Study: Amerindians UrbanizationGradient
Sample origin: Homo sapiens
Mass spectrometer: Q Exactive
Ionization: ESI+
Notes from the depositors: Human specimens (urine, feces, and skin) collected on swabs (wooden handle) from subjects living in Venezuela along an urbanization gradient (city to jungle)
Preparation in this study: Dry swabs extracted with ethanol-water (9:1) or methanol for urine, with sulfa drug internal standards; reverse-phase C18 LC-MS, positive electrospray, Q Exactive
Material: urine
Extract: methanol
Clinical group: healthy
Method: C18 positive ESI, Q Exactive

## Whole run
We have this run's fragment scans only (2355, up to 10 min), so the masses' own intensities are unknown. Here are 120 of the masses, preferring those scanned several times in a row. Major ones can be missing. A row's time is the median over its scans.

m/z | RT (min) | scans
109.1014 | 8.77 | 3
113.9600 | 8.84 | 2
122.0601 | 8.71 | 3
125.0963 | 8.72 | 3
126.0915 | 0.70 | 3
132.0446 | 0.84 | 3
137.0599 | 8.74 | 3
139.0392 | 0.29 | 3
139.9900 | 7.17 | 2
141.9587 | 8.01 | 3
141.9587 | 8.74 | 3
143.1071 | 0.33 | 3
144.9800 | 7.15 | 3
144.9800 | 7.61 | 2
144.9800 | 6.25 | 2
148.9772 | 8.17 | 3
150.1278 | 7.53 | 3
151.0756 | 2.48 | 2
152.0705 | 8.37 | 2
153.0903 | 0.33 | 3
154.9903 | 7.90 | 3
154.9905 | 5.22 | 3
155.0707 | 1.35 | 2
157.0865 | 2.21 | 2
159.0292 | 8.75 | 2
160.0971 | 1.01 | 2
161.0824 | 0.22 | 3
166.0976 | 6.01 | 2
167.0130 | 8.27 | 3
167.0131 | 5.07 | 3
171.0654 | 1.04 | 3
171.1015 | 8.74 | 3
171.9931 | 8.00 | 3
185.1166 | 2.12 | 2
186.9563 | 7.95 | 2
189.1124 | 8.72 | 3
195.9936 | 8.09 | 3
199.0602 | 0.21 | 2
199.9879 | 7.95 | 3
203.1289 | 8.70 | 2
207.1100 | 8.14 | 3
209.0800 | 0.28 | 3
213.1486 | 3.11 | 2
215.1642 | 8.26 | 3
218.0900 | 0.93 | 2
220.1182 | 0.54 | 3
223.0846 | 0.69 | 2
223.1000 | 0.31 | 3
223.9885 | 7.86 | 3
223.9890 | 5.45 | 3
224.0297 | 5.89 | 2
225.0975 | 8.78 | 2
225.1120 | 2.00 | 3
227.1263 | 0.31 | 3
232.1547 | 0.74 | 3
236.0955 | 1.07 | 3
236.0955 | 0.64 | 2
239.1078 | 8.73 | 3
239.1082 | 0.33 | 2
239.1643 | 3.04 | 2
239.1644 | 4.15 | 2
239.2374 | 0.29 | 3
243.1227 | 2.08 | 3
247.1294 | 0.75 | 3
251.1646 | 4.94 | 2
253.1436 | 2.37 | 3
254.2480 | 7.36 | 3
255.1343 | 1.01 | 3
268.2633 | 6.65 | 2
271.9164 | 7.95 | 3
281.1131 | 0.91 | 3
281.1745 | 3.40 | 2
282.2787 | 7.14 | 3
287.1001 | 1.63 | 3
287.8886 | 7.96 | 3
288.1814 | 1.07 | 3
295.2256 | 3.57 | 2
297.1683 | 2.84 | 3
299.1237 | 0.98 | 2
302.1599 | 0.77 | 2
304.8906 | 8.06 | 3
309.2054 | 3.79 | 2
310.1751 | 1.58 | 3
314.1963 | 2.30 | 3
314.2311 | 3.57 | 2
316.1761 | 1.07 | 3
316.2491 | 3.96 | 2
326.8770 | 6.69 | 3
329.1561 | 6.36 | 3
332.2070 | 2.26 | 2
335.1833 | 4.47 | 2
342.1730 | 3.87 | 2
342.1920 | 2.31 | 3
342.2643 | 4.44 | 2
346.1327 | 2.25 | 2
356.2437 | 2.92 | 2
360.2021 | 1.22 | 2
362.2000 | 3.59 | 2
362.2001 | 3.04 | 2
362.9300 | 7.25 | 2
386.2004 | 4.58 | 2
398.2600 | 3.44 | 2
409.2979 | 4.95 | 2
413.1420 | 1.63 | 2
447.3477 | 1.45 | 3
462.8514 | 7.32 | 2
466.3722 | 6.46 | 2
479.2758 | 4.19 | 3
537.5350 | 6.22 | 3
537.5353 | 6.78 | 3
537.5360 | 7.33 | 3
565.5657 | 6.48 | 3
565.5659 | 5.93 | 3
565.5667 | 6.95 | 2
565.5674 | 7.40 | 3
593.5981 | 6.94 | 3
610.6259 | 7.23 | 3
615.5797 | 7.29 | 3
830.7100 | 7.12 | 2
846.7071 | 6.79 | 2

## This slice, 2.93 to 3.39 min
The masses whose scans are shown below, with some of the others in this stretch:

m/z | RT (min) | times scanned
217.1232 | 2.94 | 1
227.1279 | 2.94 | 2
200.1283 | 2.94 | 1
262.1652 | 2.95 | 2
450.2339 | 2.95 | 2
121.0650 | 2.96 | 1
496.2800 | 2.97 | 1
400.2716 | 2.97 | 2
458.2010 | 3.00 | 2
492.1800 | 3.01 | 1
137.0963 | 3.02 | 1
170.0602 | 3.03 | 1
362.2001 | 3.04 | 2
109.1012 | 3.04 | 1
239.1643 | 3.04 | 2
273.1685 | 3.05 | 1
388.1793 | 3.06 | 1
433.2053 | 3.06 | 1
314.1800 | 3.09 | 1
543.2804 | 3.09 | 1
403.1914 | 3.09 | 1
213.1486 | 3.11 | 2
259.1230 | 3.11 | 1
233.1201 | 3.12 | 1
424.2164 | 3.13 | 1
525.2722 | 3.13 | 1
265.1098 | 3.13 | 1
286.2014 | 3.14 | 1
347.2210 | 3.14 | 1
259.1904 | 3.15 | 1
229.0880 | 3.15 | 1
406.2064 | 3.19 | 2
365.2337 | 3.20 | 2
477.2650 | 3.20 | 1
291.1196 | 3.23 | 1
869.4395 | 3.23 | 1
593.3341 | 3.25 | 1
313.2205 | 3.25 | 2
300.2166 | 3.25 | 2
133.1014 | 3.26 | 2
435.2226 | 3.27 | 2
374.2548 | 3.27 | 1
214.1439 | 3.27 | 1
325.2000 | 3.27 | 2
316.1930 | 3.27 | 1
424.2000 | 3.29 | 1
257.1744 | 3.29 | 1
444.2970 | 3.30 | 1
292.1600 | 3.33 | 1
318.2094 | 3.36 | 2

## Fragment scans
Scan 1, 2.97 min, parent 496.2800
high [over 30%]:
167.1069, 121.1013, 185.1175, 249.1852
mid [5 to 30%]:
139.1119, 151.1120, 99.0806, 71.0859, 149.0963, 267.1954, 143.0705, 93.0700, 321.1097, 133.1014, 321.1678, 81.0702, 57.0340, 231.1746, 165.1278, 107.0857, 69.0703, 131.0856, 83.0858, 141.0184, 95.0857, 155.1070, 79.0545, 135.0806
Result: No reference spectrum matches. Formula candidates: C28H38N3O5+ 0.12. By mass alone: 165.1278 C11H17O+, 155.1070 C9H15O2+, 151.1120 C10H15O+, 149.0963 C10H13O+, 143.0705 C7H11O3+, 133.1014 C10H13+, 131.0856 C10H11+, 121.1013 C9H13+, 107.0857 C8H11+, 95.0857 C7H11+, 93.0700 C7H9+, 83.0858 C6H11+, 81.0702 C6H9+, 79.0545 C6H7+, 71.0859 C5H11+, 69.0703 C5H9+, 57.0340 C3H5O+.

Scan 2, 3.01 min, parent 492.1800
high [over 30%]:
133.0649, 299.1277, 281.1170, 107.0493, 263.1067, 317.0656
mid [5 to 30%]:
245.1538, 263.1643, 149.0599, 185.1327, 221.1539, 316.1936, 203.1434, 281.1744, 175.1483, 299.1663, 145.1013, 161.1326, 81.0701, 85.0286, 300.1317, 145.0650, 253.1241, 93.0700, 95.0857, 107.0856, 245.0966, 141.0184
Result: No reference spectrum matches. Formula candidates: C23H30N3O7S+ 0.12. By mass alone: 161.1326 C12H17+, 145.1013 C11H13+, 107.0856 C8H11+, 95.0857 C7H11+, 93.0700 C7H9+, 85.0286 C4H5O2+, 81.0701 C6H9+.

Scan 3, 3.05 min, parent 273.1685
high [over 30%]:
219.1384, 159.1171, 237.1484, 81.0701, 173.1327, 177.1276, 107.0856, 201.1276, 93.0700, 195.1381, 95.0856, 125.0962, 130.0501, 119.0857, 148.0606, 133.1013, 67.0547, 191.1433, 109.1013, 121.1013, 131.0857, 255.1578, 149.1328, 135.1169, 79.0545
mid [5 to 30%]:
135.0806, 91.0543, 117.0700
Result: Likely formula C14H24O5 ([M+H]+, ion C14H25O5+). Confidence 0.90.
Peak assignments:
- 67.0547 = C5H7+
- 79.0545 = C6H7+
- 81.0701 = C6H9+
- 91.0543 = C7H7+
- 93.0700 = C7H9+
- 95.0856 = C7H11+
- 107.0856 = C8H11+
- 109.1013 = C8H13+
- 117.0700 = C9H9+
- 119.0857 = C9H11+
- 121.1013 = C9H13+
- 125.0962 = C8H13O+
- 131.0857 = C10H11+
- 133.1013 = C10H13+
- 135.0806 = C9H11O+
- 135.1169 = C10H15+
- 149.1328 = C11H17+
- 159.1171 = C12H15+
- 173.1327 = C13H17+
- 177.1276 = C12H17O+
- 191.1433 = C13H19O+
- 195.1381 = C12H19O2+
- 201.1276 = C14H17O+
- 219.1384 = C14H19O2+
- 237.1484 = C14H21O3+

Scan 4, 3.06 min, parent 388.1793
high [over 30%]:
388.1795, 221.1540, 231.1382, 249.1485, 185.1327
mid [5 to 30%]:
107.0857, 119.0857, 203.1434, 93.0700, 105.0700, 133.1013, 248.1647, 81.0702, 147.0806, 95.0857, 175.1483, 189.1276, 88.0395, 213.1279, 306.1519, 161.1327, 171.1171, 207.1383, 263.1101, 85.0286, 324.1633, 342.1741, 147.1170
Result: Likely formula C18H29NO6S ([M+H]+, ion C18H30NO6S+). Confidence 0.86.
Peak assignments:
- 81.0702 = C6H9+
- 85.0286 = C4H5O2+
- 88.0395 = C3H6NO2+
- 93.0700 = C7H9+
- 95.0857 = C7H11+
- 105.0700 = C8H9+
- 107.0857 = C8H11+
- 119.0857 = C9H11+
- 133.1013 = C10H13+
- 147.0806 = C10H11O+
- 147.1170 = C11H15+
- 161.1327 = C12H17+
- 171.1171 = C13H15+
- 175.1483 = C13H19+
- 185.1327 = C14H17+
- 189.1276 = C13H17O+
- 203.1434 = C14H19O+
- 207.1383 = C13H19O2+
- 213.1279 = C15H17O+
- 221.1540 = C14H21O2+
- 231.1382 = C15H19O2+
- 248.1647 = C15H22NO2+
- 249.1485 = C15H21O3+
- 263.1101 = C15H19O2S+
- 306.1519 = C17H24NO2S+
- 324.1633 = C17H26NO3S+
- 342.1741 = C17H28NO4S+
- 388.1795 = C18H30NO6S+ (precursor)

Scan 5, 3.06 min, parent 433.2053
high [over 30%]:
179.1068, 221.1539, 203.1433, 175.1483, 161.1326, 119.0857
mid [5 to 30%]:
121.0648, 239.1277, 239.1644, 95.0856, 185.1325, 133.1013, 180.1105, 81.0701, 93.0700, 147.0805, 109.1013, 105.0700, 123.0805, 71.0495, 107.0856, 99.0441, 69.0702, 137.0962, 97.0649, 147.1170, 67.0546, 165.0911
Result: Best ion formula, uncertain: C20H33O10+. This scan alone may not settle the call. Confidence 0.78.
Peak assignments:
- 67.0546 = C5H7+
- 69.0702 = C5H9+
- 71.0495 = C4H7O+
- 81.0701 = C6H9+
- 93.0700 = C7H9+
- 95.0856 = C7H11+
- 97.0649 = C6H9O+
- 99.0441 = C5H7O2+
- 105.0700 = C8H9+
- 107.0856 = C8H11+
- 109.1013 = C8H13+
- 119.0857 = C9H11+
- 121.0648 = C8H9O+
- 123.0805 = C8H11O+
- 133.1013 = C10H13+
- 137.0962 = C9H13O+
- 147.0805 = C10H11O+
- 147.1170 = C11H15+
- 161.1326 = C12H17+
- 165.0911 = C10H13O2+
- 175.1483 = C13H19+
- 179.1068 = C11H15O2+
- 185.1325 = C14H17+
- 203.1433 = C14H19O+
- 221.1539 = C14H21O2+
- 239.1277 = C13H19O4+
- 239.1644 = C14H23O3+

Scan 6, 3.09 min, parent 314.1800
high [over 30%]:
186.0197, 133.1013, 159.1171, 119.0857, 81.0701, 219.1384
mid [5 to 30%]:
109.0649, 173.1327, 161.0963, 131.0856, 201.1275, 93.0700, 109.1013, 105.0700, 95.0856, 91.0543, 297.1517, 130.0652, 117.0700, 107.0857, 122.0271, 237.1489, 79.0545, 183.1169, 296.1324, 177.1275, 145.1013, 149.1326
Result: Composition C16H28NO3S+; not identified further. Confidence 0.95.
Peak assignments:
- 79.0545 = C6H7+
- 81.0701 = C6H9+
- 91.0543 = C7H7+
- 93.0700 = C7H9+
- 95.0856 = C7H11+
- 105.0700 = C8H9+
- 107.0857 = C8H11+
- 109.0649 = C7H9O+
- 109.1013 = C8H13+
- 117.0700 = C9H9+
- 119.0857 = C9H11+
- 122.0271 = C3H8NO2S+
- 130.0652 = C9H8N+
- 131.0856 = C10H11+
- 133.1013 = C10H13+
- 145.1013 = C11H13+
- 149.1326 = C11H17+
- 159.1171 = C12H15+
- 161.0963 = C11H13O+
- 173.1327 = C13H17+
- 177.1275 = C12H17O+
- 183.1169 = C14H15+
- 201.1275 = C14H17O+
- 219.1384 = C14H19O2+
- 237.1489 = C14H21O3+
- 297.1517 = C16H25O3S+

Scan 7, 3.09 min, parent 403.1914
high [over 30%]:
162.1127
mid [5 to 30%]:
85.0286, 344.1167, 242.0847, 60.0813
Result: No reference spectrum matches. No confident formula. Losses from the precursor: C3H9N to 344.1167. By mass alone: 85.0286 C4H5O2+, 60.0813 C3H10N+.

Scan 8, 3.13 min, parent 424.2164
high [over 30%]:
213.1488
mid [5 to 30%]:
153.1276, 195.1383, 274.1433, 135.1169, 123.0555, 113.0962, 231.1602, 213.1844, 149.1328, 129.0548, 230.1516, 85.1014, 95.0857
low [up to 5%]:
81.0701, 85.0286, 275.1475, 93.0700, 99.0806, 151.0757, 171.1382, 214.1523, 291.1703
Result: Best ion formula, uncertain: C18H34NO10+. Another ion of the same compound would help confirm this. Confidence 0.65.
Peak assignments:
- 81.0701 = C6H9+
- 85.0286 = C4H5O2+
- 85.1014 = C6H13+
- 93.0700 = C7H9+
- 95.0857 = C7H11+
- 99.0806 = C6H11O+
- 113.0962 = C7H13O+
- 129.0548 = C6H9O3+
- 135.1169 = C10H15+
- 149.1328 = C11H17+
- 151.0757 = C9H11O2+
- 153.1276 = C10H17O+
- 171.1382 = C10H19O2+
- 195.1383 = C12H19O2+
- 213.1488 = C12H21O3+
- 213.1844 = C13H25O2+
- 231.1602 = C12H23O4+
- 274.1433 = C16H20NO3+

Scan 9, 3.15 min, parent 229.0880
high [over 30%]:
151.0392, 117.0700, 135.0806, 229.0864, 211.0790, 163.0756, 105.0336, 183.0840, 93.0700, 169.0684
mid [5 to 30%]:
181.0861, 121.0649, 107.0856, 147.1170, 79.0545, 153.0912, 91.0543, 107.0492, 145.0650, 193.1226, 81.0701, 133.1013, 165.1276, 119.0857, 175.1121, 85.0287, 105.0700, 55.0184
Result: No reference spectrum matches. No confident formula. By mass alone: 147.1170 C11H15+, 133.1013 C10H13+, 119.0857 C9H11+, 117.0700 C9H9+, 107.0856 C8H11+, 105.0700 C8H9+, 93.0700 C7H9+, 91.0543 C7H7+, 85.0287 C4H5O2+, 81.0701 C6H9+, 79.0545 C6H7+, 55.0184 C3H3O+.

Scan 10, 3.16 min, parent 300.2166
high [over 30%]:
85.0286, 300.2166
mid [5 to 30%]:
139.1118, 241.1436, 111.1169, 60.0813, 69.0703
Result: Level 3: CAR 9:1 | C16H29NO4 | [M+H]+.
Peak assignments:
- 60.0813 = C3H10N+
- 69.0703 = C5H9+
- 85.0286 = C4H5O2+
- 111.1169 = C8H15+
- 139.1118 = C9H15O+
- 241.1436 = C13H21O4+
- 300.2166 = C16H30NO4+ (precursor)

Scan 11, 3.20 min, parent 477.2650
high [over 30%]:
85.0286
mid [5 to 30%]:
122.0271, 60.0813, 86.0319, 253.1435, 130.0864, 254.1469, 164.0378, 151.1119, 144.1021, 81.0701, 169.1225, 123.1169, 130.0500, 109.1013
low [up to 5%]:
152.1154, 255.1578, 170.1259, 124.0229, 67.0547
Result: Best ion formula, uncertain: C22H41N2O7S+. This scan alone may not settle the call. Confidence 0.66.
Peak assignments:
- 60.0813 = C3H10N+
- 67.0547 = C5H7+
- 81.0701 = C6H9+
- 85.0286 = C4H5O2+
- 109.1013 = C8H13+
- 122.0271 = C3H8NO2S+
- 123.1169 = C9H15+
- 130.0500 = C5H8NO3+
- 130.0864 = C6H12NO2+
- 144.1021 = C7H14NO2+
- 151.1119 = C10H15O+
- 164.0378 = C5H10NO3S+
- 169.1225 = C10H17O2+
- 253.1435 = C14H21O4+

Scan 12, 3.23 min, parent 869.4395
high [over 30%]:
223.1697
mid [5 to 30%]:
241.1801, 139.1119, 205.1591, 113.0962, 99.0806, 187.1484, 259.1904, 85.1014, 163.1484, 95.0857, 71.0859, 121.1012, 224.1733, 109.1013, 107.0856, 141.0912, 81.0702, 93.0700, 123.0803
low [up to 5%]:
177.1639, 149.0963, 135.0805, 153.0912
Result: Best ion formula, uncertain: C40H69O20+. Another ion of the same compound would help confirm this. Confidence 0.62.
Peak assignments:
- 71.0859 = C5H11+
- 81.0702 = C6H9+
- 85.1014 = C6H13+
- 93.0700 = C7H9+
- 95.0857 = C7H11+
- 99.0806 = C6H11O+
- 107.0856 = C8H11+
- 109.1013 = C8H13+
- 113.0962 = C7H13O+
- 121.1012 = C9H13+
- 123.0803 = C8H11O+
- 135.0805 = C9H11O+
- 139.1119 = C9H15O+
- 141.0912 = C8H13O2+
- 149.0963 = C10H13O+
- 153.0912 = C9H13O2+
- 163.1484 = C12H19+
- 177.1639 = C13H21+
- 187.1484 = C14H19+
- 205.1591 = C14H21O+
- 223.1697 = C14H23O2+
- 241.1801 = C14H25O3+
- 259.1904 = C14H27O4+

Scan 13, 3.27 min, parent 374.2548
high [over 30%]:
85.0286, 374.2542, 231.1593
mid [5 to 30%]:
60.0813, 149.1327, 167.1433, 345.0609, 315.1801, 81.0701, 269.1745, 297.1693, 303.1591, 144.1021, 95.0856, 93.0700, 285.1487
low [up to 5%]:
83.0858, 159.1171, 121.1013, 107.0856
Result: Lipid: CAR 12:1;O2 (C19H35NO6, [M+H]+).
Peak assignments:
- 60.0813 = C3H10N+
- 81.0701 = C6H9+
- 83.0858 = C6H11+
- 85.0286 = C4H5O2+
- 93.0700 = C7H9+
- 95.0856 = C7H11+
- 107.0856 = C8H11+
- 121.1013 = C9H13+
- 144.1021 = C7H14NO2+
- 149.1327 = C11H17+
- 159.1171 = C12H15+
- 167.1433 = C11H19O+
- 231.1593 = C12H23O4+
- 269.1745 = C15H25O4+
- 297.1693 = C16H25O5+
- 315.1801 = C16H27O6+
- 374.2542 = C19H36NO6+ (precursor)

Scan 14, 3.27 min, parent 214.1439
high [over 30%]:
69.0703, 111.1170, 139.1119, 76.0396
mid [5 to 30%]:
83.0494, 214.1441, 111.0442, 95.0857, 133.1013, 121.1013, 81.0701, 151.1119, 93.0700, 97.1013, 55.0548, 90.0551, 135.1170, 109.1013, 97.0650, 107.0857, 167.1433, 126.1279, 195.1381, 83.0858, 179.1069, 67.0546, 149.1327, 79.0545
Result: Composition C11H20NO3+; not identified further. Confidence 1.00.
Peak assignments:
- 55.0548 = C4H7+
- 67.0546 = C5H7+
- 69.0703 = C5H9+
- 76.0396 = C2H6NO2+
- 79.0545 = C6H7+
- 81.0701 = C6H9+
- 83.0494 = C5H7O+
- 83.0858 = C6H11+
- 90.0551 = C3H8NO2+
- 93.0700 = C7H9+
- 95.0857 = C7H11+
- 97.0650 = C6H9O+
- 97.1013 = C7H13+
- 107.0857 = C8H11+
- 109.1013 = C8H13+
- 111.0442 = C6H7O2+
- 111.1170 = C8H15+
- 121.1013 = C9H13+
- 126.1279 = C8H16N+
- 133.1013 = C10H13+
- 135.1170 = C10H15+
- 139.1119 = C9H15O+
- 151.1119 = C10H15O+
- 179.1069 = C11H15O2+
- 214.1441 = C11H20NO3+ (precursor)

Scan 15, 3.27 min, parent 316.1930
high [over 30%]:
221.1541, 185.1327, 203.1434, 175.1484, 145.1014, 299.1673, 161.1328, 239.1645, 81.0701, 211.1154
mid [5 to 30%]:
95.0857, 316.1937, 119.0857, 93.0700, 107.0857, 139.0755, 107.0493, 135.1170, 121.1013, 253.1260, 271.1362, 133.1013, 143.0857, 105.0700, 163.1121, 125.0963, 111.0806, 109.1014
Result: Best ion formula, uncertain: C16H30NO3S+. Confidence 0.81.
Peak assignments:
- 81.0701 = C6H9+
- 93.0700 = C7H9+
- 95.0857 = C7H11+
- 105.0700 = C8H9+
- 107.0493 = C7H7O+
- 107.0857 = C8H11+
- 109.1014 = C8H13+
- 111.0806 = C7H11O+
- 119.0857 = C9H11+
- 121.1013 = C9H13+
- 125.0963 = C8H13O+
- 133.1013 = C10H13+
- 135.1170 = C10H15+
- 139.0755 = C8H11O2+
- 143.0857 = C11H11+
- 145.1014 = C11H13+
- 161.1328 = C12H17+
- 163.1121 = C11H15O+
- 175.1484 = C13H19+
- 185.1327 = C14H17+
- 203.1434 = C14H19O+
- 211.1154 = C12H19OS+
- 221.1541 = C14H21O2+
- 239.1645 = C14H23O3+
- 253.1260 = C14H21O2S+
- 271.1362 = C14H23O3S+
- 299.1673 = C16H27O3S+
- 316.1937 = C16H30NO3S+ (precursor)

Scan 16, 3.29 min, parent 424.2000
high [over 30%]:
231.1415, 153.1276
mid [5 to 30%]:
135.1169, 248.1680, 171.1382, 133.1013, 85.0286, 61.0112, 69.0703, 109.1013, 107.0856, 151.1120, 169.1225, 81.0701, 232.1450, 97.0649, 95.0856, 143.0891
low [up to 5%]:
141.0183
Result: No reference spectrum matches. Formula candidates: C18H34NO8S+ 0.68. If right, neutral C18H30O8S, [M+NH4]+. Under C18H34NO8S+: peaks explained: 248.1680 C12H26NO2S+, 231.1415 C12H23O2S+, 171.1382 C10H19O2+, 169.1225 C10H17O2+, 153.1276 C10H17O+, 151.1120 C10H15O+, 143.0891 C8H15S+, 141.0183 C6H5O4+, 135.1169 C10H15+, 133.1013 C10H13+, 109.1013 C8H13+, 107.0856 C8H11+, 97.0649 C6H9O+, 95.0856 C7H11+, 85.0286 C4H5O2+, 81.0701 C6H9+, 69.0703 C5H9+, 61.0112 C2H5S+. Losses from the precursor: C6H8O6 to 248.1680.

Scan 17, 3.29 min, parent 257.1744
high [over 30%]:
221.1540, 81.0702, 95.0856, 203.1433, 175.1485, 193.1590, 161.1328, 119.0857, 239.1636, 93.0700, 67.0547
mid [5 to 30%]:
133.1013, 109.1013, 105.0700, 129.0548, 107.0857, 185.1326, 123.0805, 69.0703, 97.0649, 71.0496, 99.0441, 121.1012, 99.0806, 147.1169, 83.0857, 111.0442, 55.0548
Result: Composition C14H25O4+; not identified further. Confidence 1.00.
Peak assignments:
- 55.0548 = C4H7+
- 67.0547 = C5H7+
- 69.0703 = C5H9+
- 71.0496 = C4H7O+
- 81.0702 = C6H9+
- 83.0857 = C6H11+
- 93.0700 = C7H9+
- 95.0856 = C7H11+
- 97.0649 = C6H9O+
- 99.0441 = C5H7O2+
- 99.0806 = C6H11O+
- 105.0700 = C8H9+
- 107.0857 = C8H11+
- 109.1013 = C8H13+
- 111.0442 = C6H7O2+
- 119.0857 = C9H11+
- 121.1012 = C9H13+
- 123.0805 = C8H11O+
- 129.0548 = C6H9O3+
- 133.1013 = C10H13+
- 147.1169 = C11H15+
- 161.1328 = C12H17+
- 175.1485 = C13H19+
- 185.1326 = C14H17+
- 193.1590 = C13H21O+
- 203.1433 = C14H19O+
- 221.1540 = C14H21O2+
- 239.1636 = C14H23O3+

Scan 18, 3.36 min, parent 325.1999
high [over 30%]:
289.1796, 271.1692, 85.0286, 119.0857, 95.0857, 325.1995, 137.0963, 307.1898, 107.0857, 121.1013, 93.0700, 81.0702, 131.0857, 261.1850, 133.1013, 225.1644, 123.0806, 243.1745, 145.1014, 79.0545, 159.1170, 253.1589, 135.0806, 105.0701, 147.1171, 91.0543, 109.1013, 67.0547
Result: Composition C18H29O5+; not identified further. Confidence 0.99.
Peak assignments:
- 67.0547 = C5H7+
- 79.0545 = C6H7+
- 81.0702 = C6H9+
- 85.0286 = C4H5O2+
- 91.0543 = C7H7+
- 93.0700 = C7H9+
- 95.0857 = C7H11+
- 105.0701 = C8H9+
- 107.0857 = C8H11+
- 109.1013 = C8H13+
- 119.0857 = C9H11+
- 121.1013 = C9H13+
- 123.0806 = C8H11O+
- 131.0857 = C10H11+
- 133.1013 = C10H13+
- 135.0806 = C9H11O+
- 137.0963 = C9H13O+
- 145.1014 = C11H13+
- 147.1171 = C11H15+
- 159.1170 = C12H15+
- 225.1644 = C17H21+
- 243.1745 = C17H23O+
- 253.1589 = C18H21O+
- 261.1850 = C17H25O2+
- 271.1692 = C18H23O2+
- 289.1796 = C18H25O3+
- 307.1898 = C18H27O4+
- 325.1995 = C18H29O5+ (precursor)

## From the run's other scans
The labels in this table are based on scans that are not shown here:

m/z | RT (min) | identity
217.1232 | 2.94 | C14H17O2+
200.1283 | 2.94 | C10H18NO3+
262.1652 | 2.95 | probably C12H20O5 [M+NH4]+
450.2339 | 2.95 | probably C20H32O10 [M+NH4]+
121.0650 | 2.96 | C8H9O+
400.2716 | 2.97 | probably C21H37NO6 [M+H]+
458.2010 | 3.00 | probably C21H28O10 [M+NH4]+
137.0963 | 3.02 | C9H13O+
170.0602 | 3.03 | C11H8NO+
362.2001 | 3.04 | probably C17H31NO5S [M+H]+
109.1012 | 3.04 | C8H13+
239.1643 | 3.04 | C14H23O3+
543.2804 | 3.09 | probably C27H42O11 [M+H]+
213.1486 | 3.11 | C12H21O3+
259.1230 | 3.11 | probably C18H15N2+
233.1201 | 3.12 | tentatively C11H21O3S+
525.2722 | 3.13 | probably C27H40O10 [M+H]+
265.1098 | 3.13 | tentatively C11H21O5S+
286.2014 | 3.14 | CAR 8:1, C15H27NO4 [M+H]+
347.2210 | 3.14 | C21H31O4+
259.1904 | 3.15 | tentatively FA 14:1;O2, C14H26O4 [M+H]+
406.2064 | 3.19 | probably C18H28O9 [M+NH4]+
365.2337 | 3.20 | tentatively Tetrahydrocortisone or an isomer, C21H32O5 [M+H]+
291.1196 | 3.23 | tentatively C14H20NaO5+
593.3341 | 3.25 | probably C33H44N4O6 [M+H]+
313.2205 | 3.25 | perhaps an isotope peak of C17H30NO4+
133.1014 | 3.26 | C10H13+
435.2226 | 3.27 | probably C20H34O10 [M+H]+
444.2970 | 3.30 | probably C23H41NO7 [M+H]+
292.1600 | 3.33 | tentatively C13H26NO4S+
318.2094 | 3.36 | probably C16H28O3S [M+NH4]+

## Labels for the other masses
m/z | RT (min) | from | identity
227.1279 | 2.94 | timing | probably [M+H-H2O]+ of the molecule that gives 262.1652 (C12H20O5)
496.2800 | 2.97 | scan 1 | not assigned
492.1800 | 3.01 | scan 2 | not assigned
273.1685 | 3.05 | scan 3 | probably C14H24O5 [M+H]+
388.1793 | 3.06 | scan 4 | probably C18H29NO6S [M+H]+
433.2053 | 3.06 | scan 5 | tentatively C20H33O10+
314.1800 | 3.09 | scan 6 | C16H28NO3S+
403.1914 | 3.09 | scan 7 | not assigned
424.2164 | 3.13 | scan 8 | tentatively C18H34NO10+
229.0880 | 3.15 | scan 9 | not assigned
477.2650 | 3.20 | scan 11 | tentatively C22H41N2O7S+
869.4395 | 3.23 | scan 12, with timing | probably [2M+H]+ of the molecule that gives 435.2226 (C20H34O10)
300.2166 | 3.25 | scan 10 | CAR 9:1, C16H29NO4 [M+H]+
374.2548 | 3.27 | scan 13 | CAR 12:1;O2, C19H35NO6 [M+H]+
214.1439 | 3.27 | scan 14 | C11H20NO3+
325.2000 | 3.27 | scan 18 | C18H29O5+
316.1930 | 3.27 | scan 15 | tentatively C16H30NO3S+
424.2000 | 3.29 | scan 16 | not assigned
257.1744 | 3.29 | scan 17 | C14H25O4+

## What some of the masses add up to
- At 2.95 min, 2 masses probably come from one molecule, C12H20O5: 262.1652 [M+NH4]+ and 227.1279 [M+H-H2O]+.
- At 3.27 min, 2 masses probably come from one molecule, C20H34O10: 435.2226 [M+H]+ and 869.4395 [2M+H]+.